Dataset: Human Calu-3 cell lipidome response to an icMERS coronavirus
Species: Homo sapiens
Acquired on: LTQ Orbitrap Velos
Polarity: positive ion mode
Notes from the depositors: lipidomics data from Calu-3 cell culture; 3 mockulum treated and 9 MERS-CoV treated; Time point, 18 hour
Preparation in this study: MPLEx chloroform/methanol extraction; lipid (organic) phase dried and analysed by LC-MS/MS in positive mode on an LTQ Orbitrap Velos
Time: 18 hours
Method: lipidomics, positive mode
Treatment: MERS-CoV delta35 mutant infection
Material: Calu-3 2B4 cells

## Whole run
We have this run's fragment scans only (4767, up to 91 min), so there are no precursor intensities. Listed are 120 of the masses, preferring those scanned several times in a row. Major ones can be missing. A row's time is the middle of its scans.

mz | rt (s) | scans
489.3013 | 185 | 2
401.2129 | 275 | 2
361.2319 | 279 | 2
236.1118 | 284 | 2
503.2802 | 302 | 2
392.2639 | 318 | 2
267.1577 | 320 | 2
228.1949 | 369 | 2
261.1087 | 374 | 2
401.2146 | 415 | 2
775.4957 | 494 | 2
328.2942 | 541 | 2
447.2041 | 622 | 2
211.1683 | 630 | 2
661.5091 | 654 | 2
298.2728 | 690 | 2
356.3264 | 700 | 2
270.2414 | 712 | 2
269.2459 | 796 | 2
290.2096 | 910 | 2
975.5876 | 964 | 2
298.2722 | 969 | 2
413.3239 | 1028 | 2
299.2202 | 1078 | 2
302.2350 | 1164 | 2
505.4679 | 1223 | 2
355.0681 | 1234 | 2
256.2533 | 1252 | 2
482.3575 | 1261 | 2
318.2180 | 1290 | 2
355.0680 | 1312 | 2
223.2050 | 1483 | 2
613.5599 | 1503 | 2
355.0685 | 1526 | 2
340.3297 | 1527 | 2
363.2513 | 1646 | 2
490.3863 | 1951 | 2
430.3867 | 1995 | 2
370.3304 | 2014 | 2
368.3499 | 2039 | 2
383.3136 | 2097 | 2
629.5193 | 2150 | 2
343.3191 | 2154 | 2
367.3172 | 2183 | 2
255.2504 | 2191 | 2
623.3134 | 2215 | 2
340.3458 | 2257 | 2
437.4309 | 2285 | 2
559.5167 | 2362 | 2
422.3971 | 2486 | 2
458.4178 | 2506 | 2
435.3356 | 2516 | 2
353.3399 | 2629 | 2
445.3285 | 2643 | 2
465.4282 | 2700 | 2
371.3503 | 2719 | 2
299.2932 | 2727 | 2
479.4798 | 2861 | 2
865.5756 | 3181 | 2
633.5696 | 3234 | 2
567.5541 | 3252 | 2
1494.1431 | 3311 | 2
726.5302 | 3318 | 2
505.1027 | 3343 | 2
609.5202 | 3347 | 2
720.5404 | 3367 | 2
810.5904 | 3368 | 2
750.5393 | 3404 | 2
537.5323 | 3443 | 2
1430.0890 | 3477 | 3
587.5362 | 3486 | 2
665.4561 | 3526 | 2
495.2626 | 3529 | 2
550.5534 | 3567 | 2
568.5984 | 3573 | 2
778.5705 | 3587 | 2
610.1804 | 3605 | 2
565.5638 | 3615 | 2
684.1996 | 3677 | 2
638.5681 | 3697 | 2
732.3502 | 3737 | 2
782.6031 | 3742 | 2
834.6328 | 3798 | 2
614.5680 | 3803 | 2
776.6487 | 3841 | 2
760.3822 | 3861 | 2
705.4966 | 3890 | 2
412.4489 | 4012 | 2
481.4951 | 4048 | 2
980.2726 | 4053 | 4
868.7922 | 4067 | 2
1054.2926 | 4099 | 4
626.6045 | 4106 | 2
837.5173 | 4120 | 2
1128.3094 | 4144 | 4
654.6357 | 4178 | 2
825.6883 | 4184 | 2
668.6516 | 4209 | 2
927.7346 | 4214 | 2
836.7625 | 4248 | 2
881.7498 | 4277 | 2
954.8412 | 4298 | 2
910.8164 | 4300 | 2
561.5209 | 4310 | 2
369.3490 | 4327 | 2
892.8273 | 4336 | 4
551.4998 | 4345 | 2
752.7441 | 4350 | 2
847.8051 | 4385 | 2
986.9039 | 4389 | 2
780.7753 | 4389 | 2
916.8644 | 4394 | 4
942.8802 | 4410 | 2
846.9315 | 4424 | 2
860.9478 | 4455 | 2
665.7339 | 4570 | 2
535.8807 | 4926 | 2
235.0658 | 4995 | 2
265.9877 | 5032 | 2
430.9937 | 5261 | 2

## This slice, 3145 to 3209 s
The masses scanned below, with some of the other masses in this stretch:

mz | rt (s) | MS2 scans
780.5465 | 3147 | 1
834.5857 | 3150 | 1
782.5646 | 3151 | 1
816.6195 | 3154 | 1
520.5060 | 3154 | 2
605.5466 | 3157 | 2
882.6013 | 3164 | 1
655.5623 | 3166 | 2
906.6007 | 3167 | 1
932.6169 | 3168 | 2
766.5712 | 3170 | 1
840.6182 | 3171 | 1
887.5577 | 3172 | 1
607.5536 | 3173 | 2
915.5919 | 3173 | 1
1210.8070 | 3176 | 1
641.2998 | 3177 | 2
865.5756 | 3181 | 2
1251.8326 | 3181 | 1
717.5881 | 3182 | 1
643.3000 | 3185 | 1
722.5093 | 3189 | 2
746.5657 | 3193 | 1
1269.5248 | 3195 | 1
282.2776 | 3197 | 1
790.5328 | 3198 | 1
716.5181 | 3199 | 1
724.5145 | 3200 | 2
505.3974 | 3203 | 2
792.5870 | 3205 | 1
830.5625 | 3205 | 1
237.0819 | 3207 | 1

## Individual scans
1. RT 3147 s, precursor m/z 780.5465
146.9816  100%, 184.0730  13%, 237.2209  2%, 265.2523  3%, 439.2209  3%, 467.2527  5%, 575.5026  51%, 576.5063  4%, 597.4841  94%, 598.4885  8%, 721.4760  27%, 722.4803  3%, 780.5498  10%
Ion C42H80NNaO8P+, likely [M+Na]+ of C42H80NO8P; structure open. Class: Glycerophospholipids.
Peak formulas, by exact mass:
m/z 146.9816 C2H5NaO4P+
m/z 467.2527 C23H41NaO6P+
m/z 721.4760 C39H71NaO8P+ (C3H9N lost)
m/z 780.5498 precursor

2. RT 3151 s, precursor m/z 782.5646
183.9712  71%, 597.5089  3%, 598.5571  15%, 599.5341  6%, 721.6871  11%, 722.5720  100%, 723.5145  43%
Tentative composition C44H81NO8P+.

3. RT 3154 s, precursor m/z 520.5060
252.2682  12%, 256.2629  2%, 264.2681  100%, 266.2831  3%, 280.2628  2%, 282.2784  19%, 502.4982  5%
The fragments point to ceramide: Cer 18:1;O2/16:0, C34H67NO3, [M+H-H2O]+. Double-bond positions are not determined.
Peak formulas, by exact mass:
m/z 252.2682 C17H34N+
m/z 264.2681 C18H34N+
m/z 282.2784 C18H36NO+
m/z 502.4982 C34H64NO+ (H2O lost)

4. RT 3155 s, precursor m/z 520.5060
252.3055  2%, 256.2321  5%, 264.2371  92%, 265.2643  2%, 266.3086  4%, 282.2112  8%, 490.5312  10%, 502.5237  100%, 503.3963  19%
The ion is C34H66NO2+. This scan alone may not settle the call. Some main peaks are unassigned, so the spectrum may be mixed.

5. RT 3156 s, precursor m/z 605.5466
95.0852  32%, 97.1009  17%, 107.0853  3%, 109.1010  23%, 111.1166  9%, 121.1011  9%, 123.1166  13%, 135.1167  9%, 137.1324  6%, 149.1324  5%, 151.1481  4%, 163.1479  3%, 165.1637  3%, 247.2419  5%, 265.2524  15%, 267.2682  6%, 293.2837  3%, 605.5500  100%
Ion C39H73O4+, likely [M+H-H2O]+ of C39H74O5; structure open.
Peak formulas, by exact mass:
m/z 95.0852 C7H11+
m/z 97.1009 C7H13+
m/z 107.0853 C8H11+
m/z 109.1010 C8H13+
m/z 111.1166 C8H15+
m/z 121.1011 C9H13+
m/z 123.1166 C9H15+
m/z 135.1167 C10H15+
m/z 137.1324 C10H17+
m/z 149.1324 C11H17+
m/z 151.1481 C11H19+
m/z 163.1479 C12H19+
m/z 165.1637 C12H21+
m/z 247.2419 C18H31+
m/z 265.2524 C18H33O+
m/z 267.2682 C18H35O+
m/z 293.2837 C20H37O+
m/z 605.5500 precursor

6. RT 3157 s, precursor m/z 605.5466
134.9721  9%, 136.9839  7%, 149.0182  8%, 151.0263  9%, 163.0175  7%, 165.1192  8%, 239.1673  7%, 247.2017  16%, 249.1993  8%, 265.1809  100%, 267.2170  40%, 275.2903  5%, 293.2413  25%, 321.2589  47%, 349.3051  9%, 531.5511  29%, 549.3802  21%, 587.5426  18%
Tentative composition C39H73O4+.

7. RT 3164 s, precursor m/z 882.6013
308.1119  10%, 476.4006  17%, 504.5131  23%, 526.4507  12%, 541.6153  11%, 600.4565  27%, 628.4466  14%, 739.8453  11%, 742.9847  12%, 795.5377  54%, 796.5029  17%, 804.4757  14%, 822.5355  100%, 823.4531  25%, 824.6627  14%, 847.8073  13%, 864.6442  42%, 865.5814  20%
Tentative composition C45H89NO13P+. Another ion of the same compound would help confirm this.

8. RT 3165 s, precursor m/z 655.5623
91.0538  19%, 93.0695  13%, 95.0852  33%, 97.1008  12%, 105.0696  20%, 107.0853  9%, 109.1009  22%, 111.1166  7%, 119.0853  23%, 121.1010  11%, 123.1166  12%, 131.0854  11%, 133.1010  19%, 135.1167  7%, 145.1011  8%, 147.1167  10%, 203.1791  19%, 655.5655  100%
Ion C43H75O4+, likely [M+H-H2O]+ of C43H76O5; structure open.
Peak formulas, by exact mass:
m/z 91.0538 C7H7+
m/z 93.0695 C7H9+
m/z 95.0852 C7H11+
m/z 97.1008 C7H13+
m/z 105.0696 C8H9+
m/z 107.0853 C8H11+
m/z 109.1009 C8H13+
m/z 111.1166 C8H15+
m/z 119.0853 C9H11+
m/z 121.1010 C9H13+
m/z 123.1166 C9H15+
m/z 131.0854 C10H11+
m/z 133.1010 C10H13+
m/z 135.1167 C10H15+
m/z 145.1011 C11H13+
m/z 147.1167 C11H15+
m/z 203.1791 C15H23+
m/z 655.5655 precursor

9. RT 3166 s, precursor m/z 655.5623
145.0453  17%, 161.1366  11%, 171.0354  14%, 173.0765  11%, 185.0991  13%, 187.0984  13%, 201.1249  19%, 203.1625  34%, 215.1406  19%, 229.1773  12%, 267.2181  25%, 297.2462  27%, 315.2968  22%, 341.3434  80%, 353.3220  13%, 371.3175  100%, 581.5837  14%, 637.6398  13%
The ion is C43H75O4+. This scan alone may not settle the call.

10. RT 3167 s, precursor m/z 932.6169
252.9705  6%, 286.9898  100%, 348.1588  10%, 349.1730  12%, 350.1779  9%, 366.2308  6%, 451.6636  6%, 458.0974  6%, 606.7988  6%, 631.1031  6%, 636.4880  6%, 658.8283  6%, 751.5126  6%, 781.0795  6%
Tentatively the lipid PI 40:4 (C49H87O13P, [M+NH4]+). This scan alone may not settle the call.
Peak formulas, by exact mass:
m/z 348.1588 C22H22NO3+

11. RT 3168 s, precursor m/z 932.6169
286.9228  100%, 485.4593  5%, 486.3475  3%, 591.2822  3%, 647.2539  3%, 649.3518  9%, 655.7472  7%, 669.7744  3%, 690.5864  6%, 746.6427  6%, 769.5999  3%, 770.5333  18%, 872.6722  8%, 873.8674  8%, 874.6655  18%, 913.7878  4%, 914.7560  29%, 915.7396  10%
Tentative composition C49H91NO13P+. Some main peaks are unassigned, so the spectrum may be mixed.

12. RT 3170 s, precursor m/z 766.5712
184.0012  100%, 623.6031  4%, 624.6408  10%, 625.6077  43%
Tentatively the lipid PC 36:3 (C44H82NO8P, [M+H-H2O]+). This scan alone may not settle the call.
Peak formulas, by exact mass:
m/z 184.0012 C3H7NO6P+

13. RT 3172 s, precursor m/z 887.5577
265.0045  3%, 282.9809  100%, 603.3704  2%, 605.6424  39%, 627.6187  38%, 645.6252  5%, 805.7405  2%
Tentative composition C45H85NaO13P+. This scan alone may not settle the call.

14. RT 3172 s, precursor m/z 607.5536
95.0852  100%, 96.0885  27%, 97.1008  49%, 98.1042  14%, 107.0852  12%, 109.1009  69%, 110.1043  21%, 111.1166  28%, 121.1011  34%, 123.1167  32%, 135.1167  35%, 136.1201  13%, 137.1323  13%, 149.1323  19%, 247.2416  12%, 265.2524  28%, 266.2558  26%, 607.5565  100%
By mass alone: 149.1323 C11H17+, 137.1323 C10H17+, 135.1167 C10H15+, 123.1167 C9H15+, 121.1011 C9H13+, 111.1166 C8H15+, 109.1009 C8H13+, 107.0852 C8H11+, 97.1008 C7H13+, 95.0852 C7H11+. Candidate ion formulas, none certain: C41H71N2O+ 0.10.

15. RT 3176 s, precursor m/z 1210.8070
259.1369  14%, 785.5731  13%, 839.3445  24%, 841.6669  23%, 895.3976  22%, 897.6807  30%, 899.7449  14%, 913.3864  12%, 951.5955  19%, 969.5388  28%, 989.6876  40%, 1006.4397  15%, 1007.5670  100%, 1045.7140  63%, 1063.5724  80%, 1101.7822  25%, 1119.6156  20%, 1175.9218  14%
Ion C61H109N11NaO12+, likely [M+Na]+ of C61H109N11O12; structure open. Some main peaks are unassigned, so the spectrum may be mixed.

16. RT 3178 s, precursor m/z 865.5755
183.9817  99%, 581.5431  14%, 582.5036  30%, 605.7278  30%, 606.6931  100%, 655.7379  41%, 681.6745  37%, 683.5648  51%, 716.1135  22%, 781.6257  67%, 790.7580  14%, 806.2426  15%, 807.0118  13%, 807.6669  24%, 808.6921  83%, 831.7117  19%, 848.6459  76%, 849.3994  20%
Tentative composition C45H86O13P+. Another ion of the same compound would help confirm this. Some main peaks are unassigned, so the spectrum may be mixed.

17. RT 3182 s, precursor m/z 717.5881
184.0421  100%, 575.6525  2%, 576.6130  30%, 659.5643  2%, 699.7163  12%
Tentative composition C40H82N2O6P+. This scan alone may not settle the call.

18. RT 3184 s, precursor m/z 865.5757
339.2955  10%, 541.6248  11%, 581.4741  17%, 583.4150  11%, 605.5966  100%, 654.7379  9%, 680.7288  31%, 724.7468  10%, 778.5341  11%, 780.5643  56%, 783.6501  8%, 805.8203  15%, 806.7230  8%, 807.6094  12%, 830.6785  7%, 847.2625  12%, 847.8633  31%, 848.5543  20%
Tentative composition C45H86O13P+. Another ion of the same compound would help confirm this.

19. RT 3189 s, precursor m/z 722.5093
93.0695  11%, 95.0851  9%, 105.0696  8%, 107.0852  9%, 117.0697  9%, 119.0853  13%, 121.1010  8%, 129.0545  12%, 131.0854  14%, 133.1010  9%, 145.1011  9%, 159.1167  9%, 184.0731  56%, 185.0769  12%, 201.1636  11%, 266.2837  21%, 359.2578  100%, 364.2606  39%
The ion is C41H73NO7P+.
Peak formulas, by exact mass:
m/z 93.0695 C7H9+
m/z 95.0851 C7H11+
m/z 105.0696 C8H9+
m/z 107.0852 C8H11+
m/z 117.0697 C9H9+
m/z 119.0853 C9H11+
m/z 121.1010 C9H13+
m/z 129.0545 C6H9O3+
m/z 131.0854 C10H11+
m/z 133.1010 C10H13+
m/z 145.1011 C11H13+
m/z 159.1167 C12H15+
m/z 184.0731 C5H15NO4P+
m/z 201.1636 C15H21+
m/z 266.2837 C18H36N+
m/z 359.2578 C23H35O3+
m/z 364.2606 C18H39NO4P+

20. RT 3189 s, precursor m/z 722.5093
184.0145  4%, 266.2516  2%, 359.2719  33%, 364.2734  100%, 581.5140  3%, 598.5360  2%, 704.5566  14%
The ion is C41H73NO7P+. This scan alone may not settle the call.

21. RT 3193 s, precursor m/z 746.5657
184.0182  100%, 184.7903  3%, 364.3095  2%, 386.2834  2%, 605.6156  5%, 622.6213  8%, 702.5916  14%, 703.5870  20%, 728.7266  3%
Tentative composition C41H81NO8P+. This scan alone may not settle the call. Some main peaks are unassigned, so the spectrum may be mixed.

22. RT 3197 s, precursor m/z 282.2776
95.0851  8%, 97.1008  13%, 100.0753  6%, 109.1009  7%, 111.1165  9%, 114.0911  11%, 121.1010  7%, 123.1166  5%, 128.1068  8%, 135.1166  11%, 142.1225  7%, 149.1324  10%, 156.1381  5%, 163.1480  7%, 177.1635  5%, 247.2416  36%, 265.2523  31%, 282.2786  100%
C18H35NO, seen as [M+H]+: FA 18:1 amide.
Peak formulas, by exact mass:
m/z 95.0851 C7H11+
m/z 97.1008 C7H13+
m/z 100.0753 C5H10NO+
m/z 109.1009 C8H13+
m/z 111.1165 C8H15+
m/z 114.0911 C6H12NO+
m/z 121.1010 C9H13+
m/z 123.1166 C9H15+
m/z 128.1068 C7H14NO+
m/z 135.1166 C10H15+
m/z 142.1225 C8H16NO+
m/z 149.1324 C11H17+
m/z 156.1381 C9H18NO+
m/z 247.2416 C18H31+ (H2O + NH3 lost)
m/z 265.2523 C18H33O+ (NH3 lost)
m/z 282.2786 precursor

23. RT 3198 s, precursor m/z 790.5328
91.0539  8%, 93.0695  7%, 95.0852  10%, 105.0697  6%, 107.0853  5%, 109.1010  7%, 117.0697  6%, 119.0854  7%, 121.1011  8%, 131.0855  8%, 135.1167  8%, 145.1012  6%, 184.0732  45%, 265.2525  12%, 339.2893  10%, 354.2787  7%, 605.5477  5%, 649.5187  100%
The ion is C45H77NO8P+.
Peak formulas, by exact mass:
m/z 91.0539 C7H7+
m/z 93.0695 C7H9+
m/z 95.0852 C7H11+
m/z 105.0697 C8H9+
m/z 107.0853 C8H11+
m/z 109.1010 C8H13+
m/z 117.0697 C9H9+
m/z 119.0854 C9H11+
m/z 121.1011 C9H13+
m/z 131.0855 C10H11+
m/z 135.1167 C10H15+
m/z 145.1012 C11H13+
m/z 184.0732 C5H15NO4P+
m/z 265.2525 C18H33O+
m/z 339.2893 C21H39O3+
m/z 354.2787 C24H36NO+
m/z 605.5477 C39H73O4+
m/z 649.5187 C43H69O4+

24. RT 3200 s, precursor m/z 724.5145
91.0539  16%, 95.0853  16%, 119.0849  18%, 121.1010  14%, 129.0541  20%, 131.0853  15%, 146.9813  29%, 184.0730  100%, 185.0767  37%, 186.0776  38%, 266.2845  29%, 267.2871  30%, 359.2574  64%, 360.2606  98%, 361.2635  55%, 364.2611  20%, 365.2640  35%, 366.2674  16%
The ion is C41H73NO7P+. The selected precursor is its M+2 isotope peak.

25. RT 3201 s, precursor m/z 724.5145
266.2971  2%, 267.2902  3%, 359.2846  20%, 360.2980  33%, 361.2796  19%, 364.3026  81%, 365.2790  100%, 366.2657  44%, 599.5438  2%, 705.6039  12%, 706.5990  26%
Tentative composition C41H73NO7P+. The selected precursor is its M+2 isotope peak.

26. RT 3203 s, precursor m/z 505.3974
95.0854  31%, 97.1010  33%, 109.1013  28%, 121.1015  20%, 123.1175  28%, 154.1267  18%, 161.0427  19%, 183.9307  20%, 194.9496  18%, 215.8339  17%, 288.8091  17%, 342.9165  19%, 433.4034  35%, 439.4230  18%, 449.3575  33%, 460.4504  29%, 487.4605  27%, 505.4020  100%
Tentative composition C30H53N2O4+.

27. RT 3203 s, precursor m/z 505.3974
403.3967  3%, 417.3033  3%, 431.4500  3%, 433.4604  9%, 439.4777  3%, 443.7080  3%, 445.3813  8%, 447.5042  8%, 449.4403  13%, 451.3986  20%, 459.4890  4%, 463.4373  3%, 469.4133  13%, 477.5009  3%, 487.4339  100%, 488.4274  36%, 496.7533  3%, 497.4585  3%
Tentative composition C30H53N2O4+. This scan alone may not settle the call.

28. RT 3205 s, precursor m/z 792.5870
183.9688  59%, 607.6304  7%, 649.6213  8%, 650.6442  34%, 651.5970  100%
Tentative composition C46H83NO7P+. Class: Glycerophospholipids. This scan alone may not settle the call.

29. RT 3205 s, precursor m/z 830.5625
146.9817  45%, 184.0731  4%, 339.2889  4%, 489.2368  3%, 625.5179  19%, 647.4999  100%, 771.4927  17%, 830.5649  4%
Ion C46H82NNaO8P+, likely [M+Na]+ of C46H82NO8P; structure open. Class: Glycerophospholipids.
Peak formulas, by exact mass:
m/z 146.9817 C2H5NaO4P+
m/z 339.2889 C21H39O3+
m/z 771.4927 C43H73NaO8P+ (C3H9N lost)
m/z 830.5649 precursor

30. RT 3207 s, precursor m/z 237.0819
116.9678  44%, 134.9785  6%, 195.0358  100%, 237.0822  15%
Reads as inorganic or metal-containing ion.

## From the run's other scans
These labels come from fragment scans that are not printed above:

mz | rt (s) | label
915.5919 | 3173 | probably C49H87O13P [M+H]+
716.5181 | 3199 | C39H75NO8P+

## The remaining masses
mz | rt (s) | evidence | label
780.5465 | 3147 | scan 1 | probably C42H80NO8P [M+Na]+
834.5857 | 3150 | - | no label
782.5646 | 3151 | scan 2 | tentatively C44H81NO8P+
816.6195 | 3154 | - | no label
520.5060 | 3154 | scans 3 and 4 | Cer 18:1;O2/16:0, C34H67NO3 [M+H-H2O]+
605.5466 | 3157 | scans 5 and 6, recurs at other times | probably C39H74O5 [M+H-H2O]+ (perhaps background, or a peak's tail)
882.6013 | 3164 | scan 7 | tentatively C45H89NO13P+
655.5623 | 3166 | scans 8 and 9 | probably C43H76O5 [M+H-H2O]+
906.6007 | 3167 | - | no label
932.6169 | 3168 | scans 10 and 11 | tentatively PI 40:4, C49H87O13P [M+NH4]+
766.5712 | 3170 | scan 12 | tentatively PC 36:3, C44H82NO8P [M+H-H2O]+
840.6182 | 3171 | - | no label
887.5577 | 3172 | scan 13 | tentatively C45H85NaO13P+
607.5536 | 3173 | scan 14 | no label
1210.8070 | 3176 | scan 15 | probably C61H109N11O12 [M+Na]+ (the spectrum may be mixed)
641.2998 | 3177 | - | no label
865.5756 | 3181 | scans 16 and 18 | tentatively C45H86O13P+ (the spectrum may be mixed)
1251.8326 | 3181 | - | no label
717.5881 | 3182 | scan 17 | tentatively C40H82N2O6P+
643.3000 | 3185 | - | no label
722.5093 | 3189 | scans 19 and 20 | C41H73NO7P+
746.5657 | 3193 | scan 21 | tentatively C41H81NO8P+ (the spectrum may be mixed)
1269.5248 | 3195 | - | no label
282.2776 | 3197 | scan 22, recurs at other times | putatively FA 18:1 amide, C18H35NO [M+H]+, usually a lab contaminant (perhaps background, or a peak's tail)
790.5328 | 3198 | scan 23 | C45H77NO8P+
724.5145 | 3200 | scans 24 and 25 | perhaps an isotope peak of C41H73NO7P+
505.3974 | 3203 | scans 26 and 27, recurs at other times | tentatively C30H53N2O4+ (perhaps background, or a peak's tail)
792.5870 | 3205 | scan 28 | tentatively C46H83NO7P+
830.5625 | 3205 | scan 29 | probably C46H82NO8P [M+Na]+
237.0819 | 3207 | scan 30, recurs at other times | probably an inorganic or metal-containing ion (perhaps background, or a peak's tail)